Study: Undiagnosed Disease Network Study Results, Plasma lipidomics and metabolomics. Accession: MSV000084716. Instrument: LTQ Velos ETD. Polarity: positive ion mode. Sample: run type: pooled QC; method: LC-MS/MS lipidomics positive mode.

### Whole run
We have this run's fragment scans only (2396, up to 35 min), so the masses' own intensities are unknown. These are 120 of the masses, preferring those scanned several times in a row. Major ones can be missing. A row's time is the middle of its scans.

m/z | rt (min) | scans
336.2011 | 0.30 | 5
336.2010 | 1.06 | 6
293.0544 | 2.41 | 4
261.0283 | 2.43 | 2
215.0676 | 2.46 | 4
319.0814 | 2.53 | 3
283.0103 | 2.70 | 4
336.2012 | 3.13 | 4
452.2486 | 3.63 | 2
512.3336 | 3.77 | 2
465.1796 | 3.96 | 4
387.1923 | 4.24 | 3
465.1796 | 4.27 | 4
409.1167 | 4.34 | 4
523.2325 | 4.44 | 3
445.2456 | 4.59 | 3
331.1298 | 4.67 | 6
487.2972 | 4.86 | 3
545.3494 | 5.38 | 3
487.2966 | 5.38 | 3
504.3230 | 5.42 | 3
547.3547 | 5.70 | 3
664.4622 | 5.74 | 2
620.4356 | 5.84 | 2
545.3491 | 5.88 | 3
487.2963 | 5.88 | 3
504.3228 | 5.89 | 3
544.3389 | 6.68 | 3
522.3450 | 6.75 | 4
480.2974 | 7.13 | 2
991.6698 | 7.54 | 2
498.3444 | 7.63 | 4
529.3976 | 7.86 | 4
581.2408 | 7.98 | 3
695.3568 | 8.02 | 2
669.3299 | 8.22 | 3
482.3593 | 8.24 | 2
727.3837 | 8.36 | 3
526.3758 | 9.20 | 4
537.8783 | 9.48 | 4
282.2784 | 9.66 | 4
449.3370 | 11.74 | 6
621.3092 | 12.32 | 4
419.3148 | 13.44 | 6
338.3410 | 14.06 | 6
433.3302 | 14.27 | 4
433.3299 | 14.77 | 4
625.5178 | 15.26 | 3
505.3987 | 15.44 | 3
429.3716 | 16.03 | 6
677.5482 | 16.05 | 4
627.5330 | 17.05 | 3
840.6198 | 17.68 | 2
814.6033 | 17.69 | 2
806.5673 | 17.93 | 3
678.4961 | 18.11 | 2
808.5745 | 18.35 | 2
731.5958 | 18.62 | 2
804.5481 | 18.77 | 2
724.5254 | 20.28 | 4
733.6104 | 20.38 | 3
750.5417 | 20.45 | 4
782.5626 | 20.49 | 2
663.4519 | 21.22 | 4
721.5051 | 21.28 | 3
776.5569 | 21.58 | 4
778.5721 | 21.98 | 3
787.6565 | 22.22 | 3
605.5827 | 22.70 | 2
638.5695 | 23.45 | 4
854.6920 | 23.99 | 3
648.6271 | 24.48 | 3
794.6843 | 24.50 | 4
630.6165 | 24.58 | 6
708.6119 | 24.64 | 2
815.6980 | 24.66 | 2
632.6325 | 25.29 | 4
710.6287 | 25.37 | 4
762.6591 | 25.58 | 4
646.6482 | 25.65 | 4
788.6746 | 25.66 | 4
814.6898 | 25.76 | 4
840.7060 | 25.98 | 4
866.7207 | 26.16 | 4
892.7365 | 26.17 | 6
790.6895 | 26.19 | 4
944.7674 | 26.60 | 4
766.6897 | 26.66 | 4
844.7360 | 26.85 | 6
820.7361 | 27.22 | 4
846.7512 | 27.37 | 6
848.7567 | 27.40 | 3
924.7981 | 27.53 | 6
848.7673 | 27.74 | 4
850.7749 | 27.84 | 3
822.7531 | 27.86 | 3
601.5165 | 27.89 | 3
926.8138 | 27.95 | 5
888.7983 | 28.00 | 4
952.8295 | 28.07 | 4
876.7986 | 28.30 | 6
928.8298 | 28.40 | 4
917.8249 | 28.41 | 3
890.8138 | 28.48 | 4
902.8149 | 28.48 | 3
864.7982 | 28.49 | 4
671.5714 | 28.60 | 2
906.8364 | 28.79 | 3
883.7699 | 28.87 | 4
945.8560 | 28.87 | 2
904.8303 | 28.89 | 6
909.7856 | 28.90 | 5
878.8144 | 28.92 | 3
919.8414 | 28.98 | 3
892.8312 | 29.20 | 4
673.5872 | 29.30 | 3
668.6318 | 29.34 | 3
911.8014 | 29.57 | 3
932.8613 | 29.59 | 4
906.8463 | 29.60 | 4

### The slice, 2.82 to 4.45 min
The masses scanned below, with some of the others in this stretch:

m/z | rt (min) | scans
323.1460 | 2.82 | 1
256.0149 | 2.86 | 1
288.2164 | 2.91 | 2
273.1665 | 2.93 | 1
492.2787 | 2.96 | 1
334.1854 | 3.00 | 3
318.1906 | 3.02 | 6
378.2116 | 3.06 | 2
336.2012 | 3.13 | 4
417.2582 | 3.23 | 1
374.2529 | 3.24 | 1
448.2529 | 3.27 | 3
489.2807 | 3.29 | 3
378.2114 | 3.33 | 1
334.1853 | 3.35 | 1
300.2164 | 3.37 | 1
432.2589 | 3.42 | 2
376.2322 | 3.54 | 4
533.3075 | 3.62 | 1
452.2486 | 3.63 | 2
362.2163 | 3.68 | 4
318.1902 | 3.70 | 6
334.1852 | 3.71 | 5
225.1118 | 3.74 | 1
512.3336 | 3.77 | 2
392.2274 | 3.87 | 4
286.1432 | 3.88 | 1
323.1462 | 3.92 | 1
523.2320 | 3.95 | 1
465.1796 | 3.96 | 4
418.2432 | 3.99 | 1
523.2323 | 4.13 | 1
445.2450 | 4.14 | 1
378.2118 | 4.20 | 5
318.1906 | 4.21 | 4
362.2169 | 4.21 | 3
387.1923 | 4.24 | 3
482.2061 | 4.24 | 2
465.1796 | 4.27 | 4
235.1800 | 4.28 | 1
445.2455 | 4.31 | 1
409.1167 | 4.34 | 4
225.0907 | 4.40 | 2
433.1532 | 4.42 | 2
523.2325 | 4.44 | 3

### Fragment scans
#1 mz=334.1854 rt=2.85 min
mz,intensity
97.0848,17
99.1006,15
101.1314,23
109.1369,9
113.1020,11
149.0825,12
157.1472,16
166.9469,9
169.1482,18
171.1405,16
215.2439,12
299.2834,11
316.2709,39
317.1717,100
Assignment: Composition C15H28NO7+; not identified further. A better scan would help confirm this.

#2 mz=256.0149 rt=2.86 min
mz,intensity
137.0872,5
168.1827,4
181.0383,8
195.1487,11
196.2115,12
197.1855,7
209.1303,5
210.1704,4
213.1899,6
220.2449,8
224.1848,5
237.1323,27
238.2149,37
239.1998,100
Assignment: Ion formula probably C9H8Cl2N5+.

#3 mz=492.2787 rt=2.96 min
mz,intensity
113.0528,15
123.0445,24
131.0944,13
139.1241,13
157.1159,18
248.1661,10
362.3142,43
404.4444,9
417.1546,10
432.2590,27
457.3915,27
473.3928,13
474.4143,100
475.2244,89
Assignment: Composition C23H42NO10+; not identified further. A better scan would help confirm this.

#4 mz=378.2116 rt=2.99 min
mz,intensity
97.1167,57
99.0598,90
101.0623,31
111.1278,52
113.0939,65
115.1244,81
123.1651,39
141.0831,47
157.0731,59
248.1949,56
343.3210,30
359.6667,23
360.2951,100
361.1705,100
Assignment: Ion formula probably C17H32NO8+. A better scan would help confirm this. Much of the strong signal is not assigned to this ion.

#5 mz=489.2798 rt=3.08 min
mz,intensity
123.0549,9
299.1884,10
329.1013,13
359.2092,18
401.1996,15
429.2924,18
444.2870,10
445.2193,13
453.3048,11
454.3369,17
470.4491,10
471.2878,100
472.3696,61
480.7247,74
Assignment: Ion formula probably C26H42NaO7+. A better scan would help confirm this.

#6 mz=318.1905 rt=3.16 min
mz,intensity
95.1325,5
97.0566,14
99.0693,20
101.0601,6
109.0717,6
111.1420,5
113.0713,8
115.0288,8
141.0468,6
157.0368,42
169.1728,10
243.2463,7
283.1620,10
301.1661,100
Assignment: Ion formula probably C15H28NO6+. A better scan would help confirm this.

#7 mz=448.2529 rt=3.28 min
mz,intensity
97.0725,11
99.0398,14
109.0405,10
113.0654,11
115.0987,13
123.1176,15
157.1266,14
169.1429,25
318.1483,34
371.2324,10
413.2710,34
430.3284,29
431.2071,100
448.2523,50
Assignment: Ion formula probably C21H38NO9+. A better scan would help confirm this.

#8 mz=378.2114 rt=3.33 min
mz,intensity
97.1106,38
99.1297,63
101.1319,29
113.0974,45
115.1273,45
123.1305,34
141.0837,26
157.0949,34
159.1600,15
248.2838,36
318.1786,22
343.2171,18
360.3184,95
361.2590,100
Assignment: Ion formula probably C17H32NO8+. A better scan would help confirm this. Much of the strong signal is not assigned to this ion.

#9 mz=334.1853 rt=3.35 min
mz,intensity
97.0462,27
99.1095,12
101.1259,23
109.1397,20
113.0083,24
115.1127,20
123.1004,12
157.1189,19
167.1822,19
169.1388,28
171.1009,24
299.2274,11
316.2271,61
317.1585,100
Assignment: Composition C15H28NO7+; not identified further. A better scan would help confirm this.

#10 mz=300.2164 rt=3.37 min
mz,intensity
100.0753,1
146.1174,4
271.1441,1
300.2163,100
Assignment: Ion formula probably C16H30NO4+. A better scan would help confirm this.
Annotated peaks: 100.0753: C5H10NO+; 146.1174: C7H16NO2+; 300.2163: C16H30NO4+ (precursor)

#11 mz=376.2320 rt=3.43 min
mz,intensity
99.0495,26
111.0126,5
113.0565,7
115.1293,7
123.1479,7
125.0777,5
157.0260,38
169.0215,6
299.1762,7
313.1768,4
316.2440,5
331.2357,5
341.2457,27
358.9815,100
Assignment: Composition C18H34NO7+; not identified further. A better scan would help confirm this. Much of the strong signal is not assigned to this ion.

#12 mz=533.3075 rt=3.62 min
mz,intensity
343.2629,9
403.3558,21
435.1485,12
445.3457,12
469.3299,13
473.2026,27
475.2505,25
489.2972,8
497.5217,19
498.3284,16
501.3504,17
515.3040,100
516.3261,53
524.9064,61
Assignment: Ion formula probably C30H45O8+. A better scan would help confirm this.

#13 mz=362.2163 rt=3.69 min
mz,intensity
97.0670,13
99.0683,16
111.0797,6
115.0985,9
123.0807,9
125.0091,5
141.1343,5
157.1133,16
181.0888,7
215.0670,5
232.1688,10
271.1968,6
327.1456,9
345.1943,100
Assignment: Composition C17H32NO7+; not identified further. A better scan would help confirm this.

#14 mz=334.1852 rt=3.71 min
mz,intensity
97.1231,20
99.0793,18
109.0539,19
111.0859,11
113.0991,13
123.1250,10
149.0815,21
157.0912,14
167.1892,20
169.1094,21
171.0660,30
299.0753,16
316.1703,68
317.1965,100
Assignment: Composition C15H28NO7+; not identified further. A better scan would help confirm this.

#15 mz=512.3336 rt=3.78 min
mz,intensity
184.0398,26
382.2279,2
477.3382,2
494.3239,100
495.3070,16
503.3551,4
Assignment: Tentatively the lipid LPC 16:0;O (C24H50NO8P, [M+H]+). A better scan would help confirm this.
Annotated peaks: 494.3239: C24H49NO7P+ (loss of H2O); 495.3070: C24H48O8P+ (loss of NH3)

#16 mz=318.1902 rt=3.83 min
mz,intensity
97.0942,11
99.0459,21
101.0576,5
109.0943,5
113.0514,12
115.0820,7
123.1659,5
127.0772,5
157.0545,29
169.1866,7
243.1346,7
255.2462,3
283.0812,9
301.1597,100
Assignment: Ion formula probably C15H28NO6+. A better scan would help confirm this.

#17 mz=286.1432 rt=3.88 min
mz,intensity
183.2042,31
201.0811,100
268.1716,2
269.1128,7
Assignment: Ion formula probably C17H20NO3+. A better scan would help confirm this.

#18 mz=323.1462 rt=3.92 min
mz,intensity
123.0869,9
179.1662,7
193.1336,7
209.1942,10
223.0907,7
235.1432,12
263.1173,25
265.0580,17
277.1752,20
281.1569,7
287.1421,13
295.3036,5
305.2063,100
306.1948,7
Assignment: Ion formula probably C15H24NaO6+. Another ion of the same compound would help confirm this.

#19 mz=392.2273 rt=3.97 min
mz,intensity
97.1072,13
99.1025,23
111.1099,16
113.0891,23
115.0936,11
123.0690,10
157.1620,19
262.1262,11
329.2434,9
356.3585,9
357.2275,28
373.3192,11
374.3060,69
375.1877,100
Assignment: Ion formula probably C18H34NO8+. A better scan would help confirm this.

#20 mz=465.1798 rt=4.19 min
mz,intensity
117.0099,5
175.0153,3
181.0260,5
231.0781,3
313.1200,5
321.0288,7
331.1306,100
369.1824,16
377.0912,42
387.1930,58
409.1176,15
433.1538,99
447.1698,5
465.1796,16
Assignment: Precursor loses CH4O to 433.1538, C4H8 to 409.1176. Candidate ion formulas, none certain: C20H35O8P2+, score 0.33. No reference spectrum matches.

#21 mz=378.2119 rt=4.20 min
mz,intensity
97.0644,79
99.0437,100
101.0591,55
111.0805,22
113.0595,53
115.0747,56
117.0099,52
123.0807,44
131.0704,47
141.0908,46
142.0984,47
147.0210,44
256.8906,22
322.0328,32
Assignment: Ion formula probably C17H32NO8+. A better scan would help confirm this.
Annotated peaks: 97.0644: C6H9O+; 99.0437: C5H7O2+; 101.0591: C5H9O2+; 111.0805: C7H11O+; 113.0595: C6H9O2+; 115.0747: C6H11O2+; 123.0807: C8H11O+; 131.0704: C6H11O3+; 141.0908: C8H13O2+

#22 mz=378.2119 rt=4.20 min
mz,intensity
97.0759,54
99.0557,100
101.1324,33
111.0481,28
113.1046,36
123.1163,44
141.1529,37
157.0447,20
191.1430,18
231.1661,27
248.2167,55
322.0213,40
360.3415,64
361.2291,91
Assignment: Ion formula probably C17H32NO8+. A better scan would help confirm this.

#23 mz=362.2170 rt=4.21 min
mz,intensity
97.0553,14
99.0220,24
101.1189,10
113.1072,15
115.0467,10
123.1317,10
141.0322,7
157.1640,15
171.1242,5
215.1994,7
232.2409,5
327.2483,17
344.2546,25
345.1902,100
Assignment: Precursor loses NH3 to 345.1902. Candidate ion formulas, none certain: C18H28N5O3+, score 0.50; C17H32NO7+, score 0.41. If right, neutral C18H27N5O3, [M+H]+. Under C18H28N5O3+: fragments: 345.1902 C18H25N4O3+, 171.1242 C7H15N4O+, 113.1072 C6H13N2+. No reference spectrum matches.

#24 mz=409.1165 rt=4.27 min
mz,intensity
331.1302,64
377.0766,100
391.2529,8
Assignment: Reads as metal adduct ion. A better scan would help confirm this.

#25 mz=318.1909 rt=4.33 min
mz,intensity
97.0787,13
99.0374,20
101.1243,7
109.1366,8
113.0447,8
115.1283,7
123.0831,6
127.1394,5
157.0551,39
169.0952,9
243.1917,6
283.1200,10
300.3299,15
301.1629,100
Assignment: Likely formula C15H24O6 ([M+NH4]+, ion C15H28NO6+). A better scan would help confirm this.
Annotated peaks: 301.1629: C15H25O6+ (loss of NH3)

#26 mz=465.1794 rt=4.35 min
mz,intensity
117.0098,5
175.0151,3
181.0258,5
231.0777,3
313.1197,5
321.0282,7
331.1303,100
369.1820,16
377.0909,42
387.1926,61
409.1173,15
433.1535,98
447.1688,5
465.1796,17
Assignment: Precursor loses CH4O to 433.1535, C4H8 to 409.1173. Candidate ion formulas, none certain: C20H35O8P2+, score 0.52. If right, neutral C20H34O8P2, [M+H]+. Under C20H35O8P2+: assigned ions: 447.1688 C20H33O7P2+, 433.1535 C19H31O7P2+, 409.1173 C16H27O8P2+, 377.0909 C15H23O7P2+, 369.1820 C19H30O5P+, 321.0282 C11H15O7P2+, 313.1197 C15H22O5P+, 181.0258 C5H10O5P+. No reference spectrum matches.

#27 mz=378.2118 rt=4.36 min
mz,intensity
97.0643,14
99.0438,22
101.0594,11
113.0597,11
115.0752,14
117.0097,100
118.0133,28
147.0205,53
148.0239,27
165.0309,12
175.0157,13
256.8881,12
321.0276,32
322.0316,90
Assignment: Ion formula probably C17H32NO8+. A better scan would help confirm this.

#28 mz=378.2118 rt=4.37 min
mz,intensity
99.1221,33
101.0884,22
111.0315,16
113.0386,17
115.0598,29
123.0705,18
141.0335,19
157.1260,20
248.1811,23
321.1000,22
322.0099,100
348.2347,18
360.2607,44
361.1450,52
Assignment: Ion formula probably C17H32NO8+. A better scan would help confirm this.

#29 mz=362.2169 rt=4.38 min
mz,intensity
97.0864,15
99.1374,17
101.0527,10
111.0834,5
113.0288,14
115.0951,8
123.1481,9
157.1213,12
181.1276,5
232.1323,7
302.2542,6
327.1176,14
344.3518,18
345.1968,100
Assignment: Ion formula probably C17H32NO7+. A better scan would help confirm this. Much of the strong signal is not assigned to this ion.

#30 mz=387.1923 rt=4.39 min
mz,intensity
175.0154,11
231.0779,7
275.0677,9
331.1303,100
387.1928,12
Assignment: Precursor loses C4H8 to 331.1303. Candidate ion formulas, none certain: C19H32O6P+, score 0.51; C24H28NaO3+, score 0.08. If right, neutral C19H31O6P, [M+H]+. Under C19H32O6P+: fragment formulas: 331.1303 C15H24O6P+, 275.0677 C11H16O6P+, 231.0779 C10H16O4P+, 175.0154 C6H8O4P+. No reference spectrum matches.

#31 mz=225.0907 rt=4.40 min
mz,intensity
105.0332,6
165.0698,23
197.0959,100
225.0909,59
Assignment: [M+H-H2O]+ of C15H14O3; best candidate, uncertain: methyl 2-hydroxy-2,2-diphenylacetate, COC(=O)C(O)(c1ccccc1)c1ccccc1.
Chance of each structure for C15H14O3 [M+H-H2O]+: methyl 2-hydroxy-2,2-diphenylacetate, COC(=O)C(O)(c1ccccc1)c1ccccc1, p=0.69; something else, p=0.31
Annotated peaks: 105.0332: C7H5O+; 165.0698: C13H9+ (loss of C2H4O2); 197.0959: C14H13O+ (loss of CO); 225.0909: C15H13O2+ (precursor)

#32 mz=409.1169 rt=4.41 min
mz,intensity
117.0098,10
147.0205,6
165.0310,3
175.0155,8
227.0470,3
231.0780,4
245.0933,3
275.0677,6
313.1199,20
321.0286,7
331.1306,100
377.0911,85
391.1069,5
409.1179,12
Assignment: Reads as metal adduct ion.

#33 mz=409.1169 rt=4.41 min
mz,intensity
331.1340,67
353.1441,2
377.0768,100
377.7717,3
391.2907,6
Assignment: Reads as metal adduct ion. A better scan would help confirm this.

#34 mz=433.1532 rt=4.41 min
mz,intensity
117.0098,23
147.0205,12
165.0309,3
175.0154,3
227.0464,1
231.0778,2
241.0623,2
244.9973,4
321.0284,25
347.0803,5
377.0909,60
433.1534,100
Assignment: Ion formula probably C19H31O7P2+.
Chance of each structure for C19H30O7P2 [M+H]+: CC(C)(C)c1ccc(OP2(=O)OCC3(COP(=O)(O)C3)CO2)c(C(C)(C)C)c1 (in silico), p=0.16; something else, p=0.84
Annotated peaks: 147.0205: C5H8O3P+; 165.0309: C5H10O4P+; 175.0154: C6H8O4P+; 244.9973: C5H11O7P2+; 321.0284: C11H15O7P2+; 347.0803: C14H21O6P2+ (loss of C5H10O); 377.0909: C15H23O7P2+ (loss of C4H8); 433.1534: C19H31O7P2+ (precursor)

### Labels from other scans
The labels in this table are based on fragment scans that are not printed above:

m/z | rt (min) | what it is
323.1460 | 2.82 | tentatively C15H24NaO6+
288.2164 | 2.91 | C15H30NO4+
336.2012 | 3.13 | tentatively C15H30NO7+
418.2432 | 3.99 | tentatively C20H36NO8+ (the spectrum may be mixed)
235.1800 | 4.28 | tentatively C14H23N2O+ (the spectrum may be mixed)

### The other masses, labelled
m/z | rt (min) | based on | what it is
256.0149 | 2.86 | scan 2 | tentatively C9H8Cl2N5+
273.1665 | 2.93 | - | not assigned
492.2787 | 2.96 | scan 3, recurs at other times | probably C23H42NO10+ (perhaps background, or a peak's tail)
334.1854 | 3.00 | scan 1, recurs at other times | probably C15H28NO7+ (perhaps background, or a peak's tail)
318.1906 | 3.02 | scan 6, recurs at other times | tentatively C15H28NO6+ (perhaps background, or a peak's tail)
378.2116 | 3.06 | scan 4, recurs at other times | tentatively C17H32NO8+ (the spectrum may be mixed) (perhaps background, or a peak's tail)
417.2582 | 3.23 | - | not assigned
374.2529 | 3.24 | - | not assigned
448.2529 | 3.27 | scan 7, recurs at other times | tentatively C21H38NO9+ (perhaps background, or a peak's tail)
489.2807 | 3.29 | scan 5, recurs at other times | tentatively C26H42NaO7+ (perhaps background, or a peak's tail)
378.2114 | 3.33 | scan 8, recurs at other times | tentatively C17H32NO8+ (the spectrum may be mixed) (perhaps background, or a peak's tail)
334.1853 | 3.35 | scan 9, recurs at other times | probably C15H28NO7+ (perhaps background, or a peak's tail)
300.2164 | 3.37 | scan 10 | tentatively C16H30NO4+
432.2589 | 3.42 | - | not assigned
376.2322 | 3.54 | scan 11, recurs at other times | probably C18H34NO7+ (the spectrum may be mixed) (perhaps background, or a peak's tail)
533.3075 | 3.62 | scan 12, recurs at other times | tentatively C30H45O8+ (perhaps background, or a peak's tail)
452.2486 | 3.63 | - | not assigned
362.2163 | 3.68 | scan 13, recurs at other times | probably C17H32NO7+ (perhaps background, or a peak's tail)
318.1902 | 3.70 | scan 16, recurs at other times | tentatively C15H28NO6+ (perhaps background, or a peak's tail)
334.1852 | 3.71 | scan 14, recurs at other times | probably C15H28NO7+ (perhaps background, or a peak's tail)
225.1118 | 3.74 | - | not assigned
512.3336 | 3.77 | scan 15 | tentatively LPC 16:0;O, C24H50NO8P [M+H]+
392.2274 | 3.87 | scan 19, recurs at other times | tentatively C18H34NO8+ (perhaps background, or a peak's tail)
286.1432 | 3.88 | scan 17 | tentatively C17H20NO3+
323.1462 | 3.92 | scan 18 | tentatively C15H24NaO6+
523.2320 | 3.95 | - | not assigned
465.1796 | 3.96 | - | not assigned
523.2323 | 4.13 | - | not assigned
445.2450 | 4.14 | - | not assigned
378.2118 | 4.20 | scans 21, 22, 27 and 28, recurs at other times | tentatively C17H32NO8+ (perhaps background, or a peak's tail)
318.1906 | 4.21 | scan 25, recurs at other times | probably C15H24O6 [M+NH4]+ (perhaps background, or a peak's tail)
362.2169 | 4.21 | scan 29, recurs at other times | tentatively C17H32NO7+ (the spectrum may be mixed) (perhaps background, or a peak's tail)
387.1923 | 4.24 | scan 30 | not assigned
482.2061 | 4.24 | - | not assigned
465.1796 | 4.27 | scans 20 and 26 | not assigned
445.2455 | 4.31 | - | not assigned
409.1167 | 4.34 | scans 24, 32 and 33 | probably a metal adduct ion
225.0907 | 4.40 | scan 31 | tentatively methyl 2-hydroxy-2,2-diphenylacetate, C15H14O3 [M+H-H2O]+
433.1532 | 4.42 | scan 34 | tentatively C19H31O7P2+
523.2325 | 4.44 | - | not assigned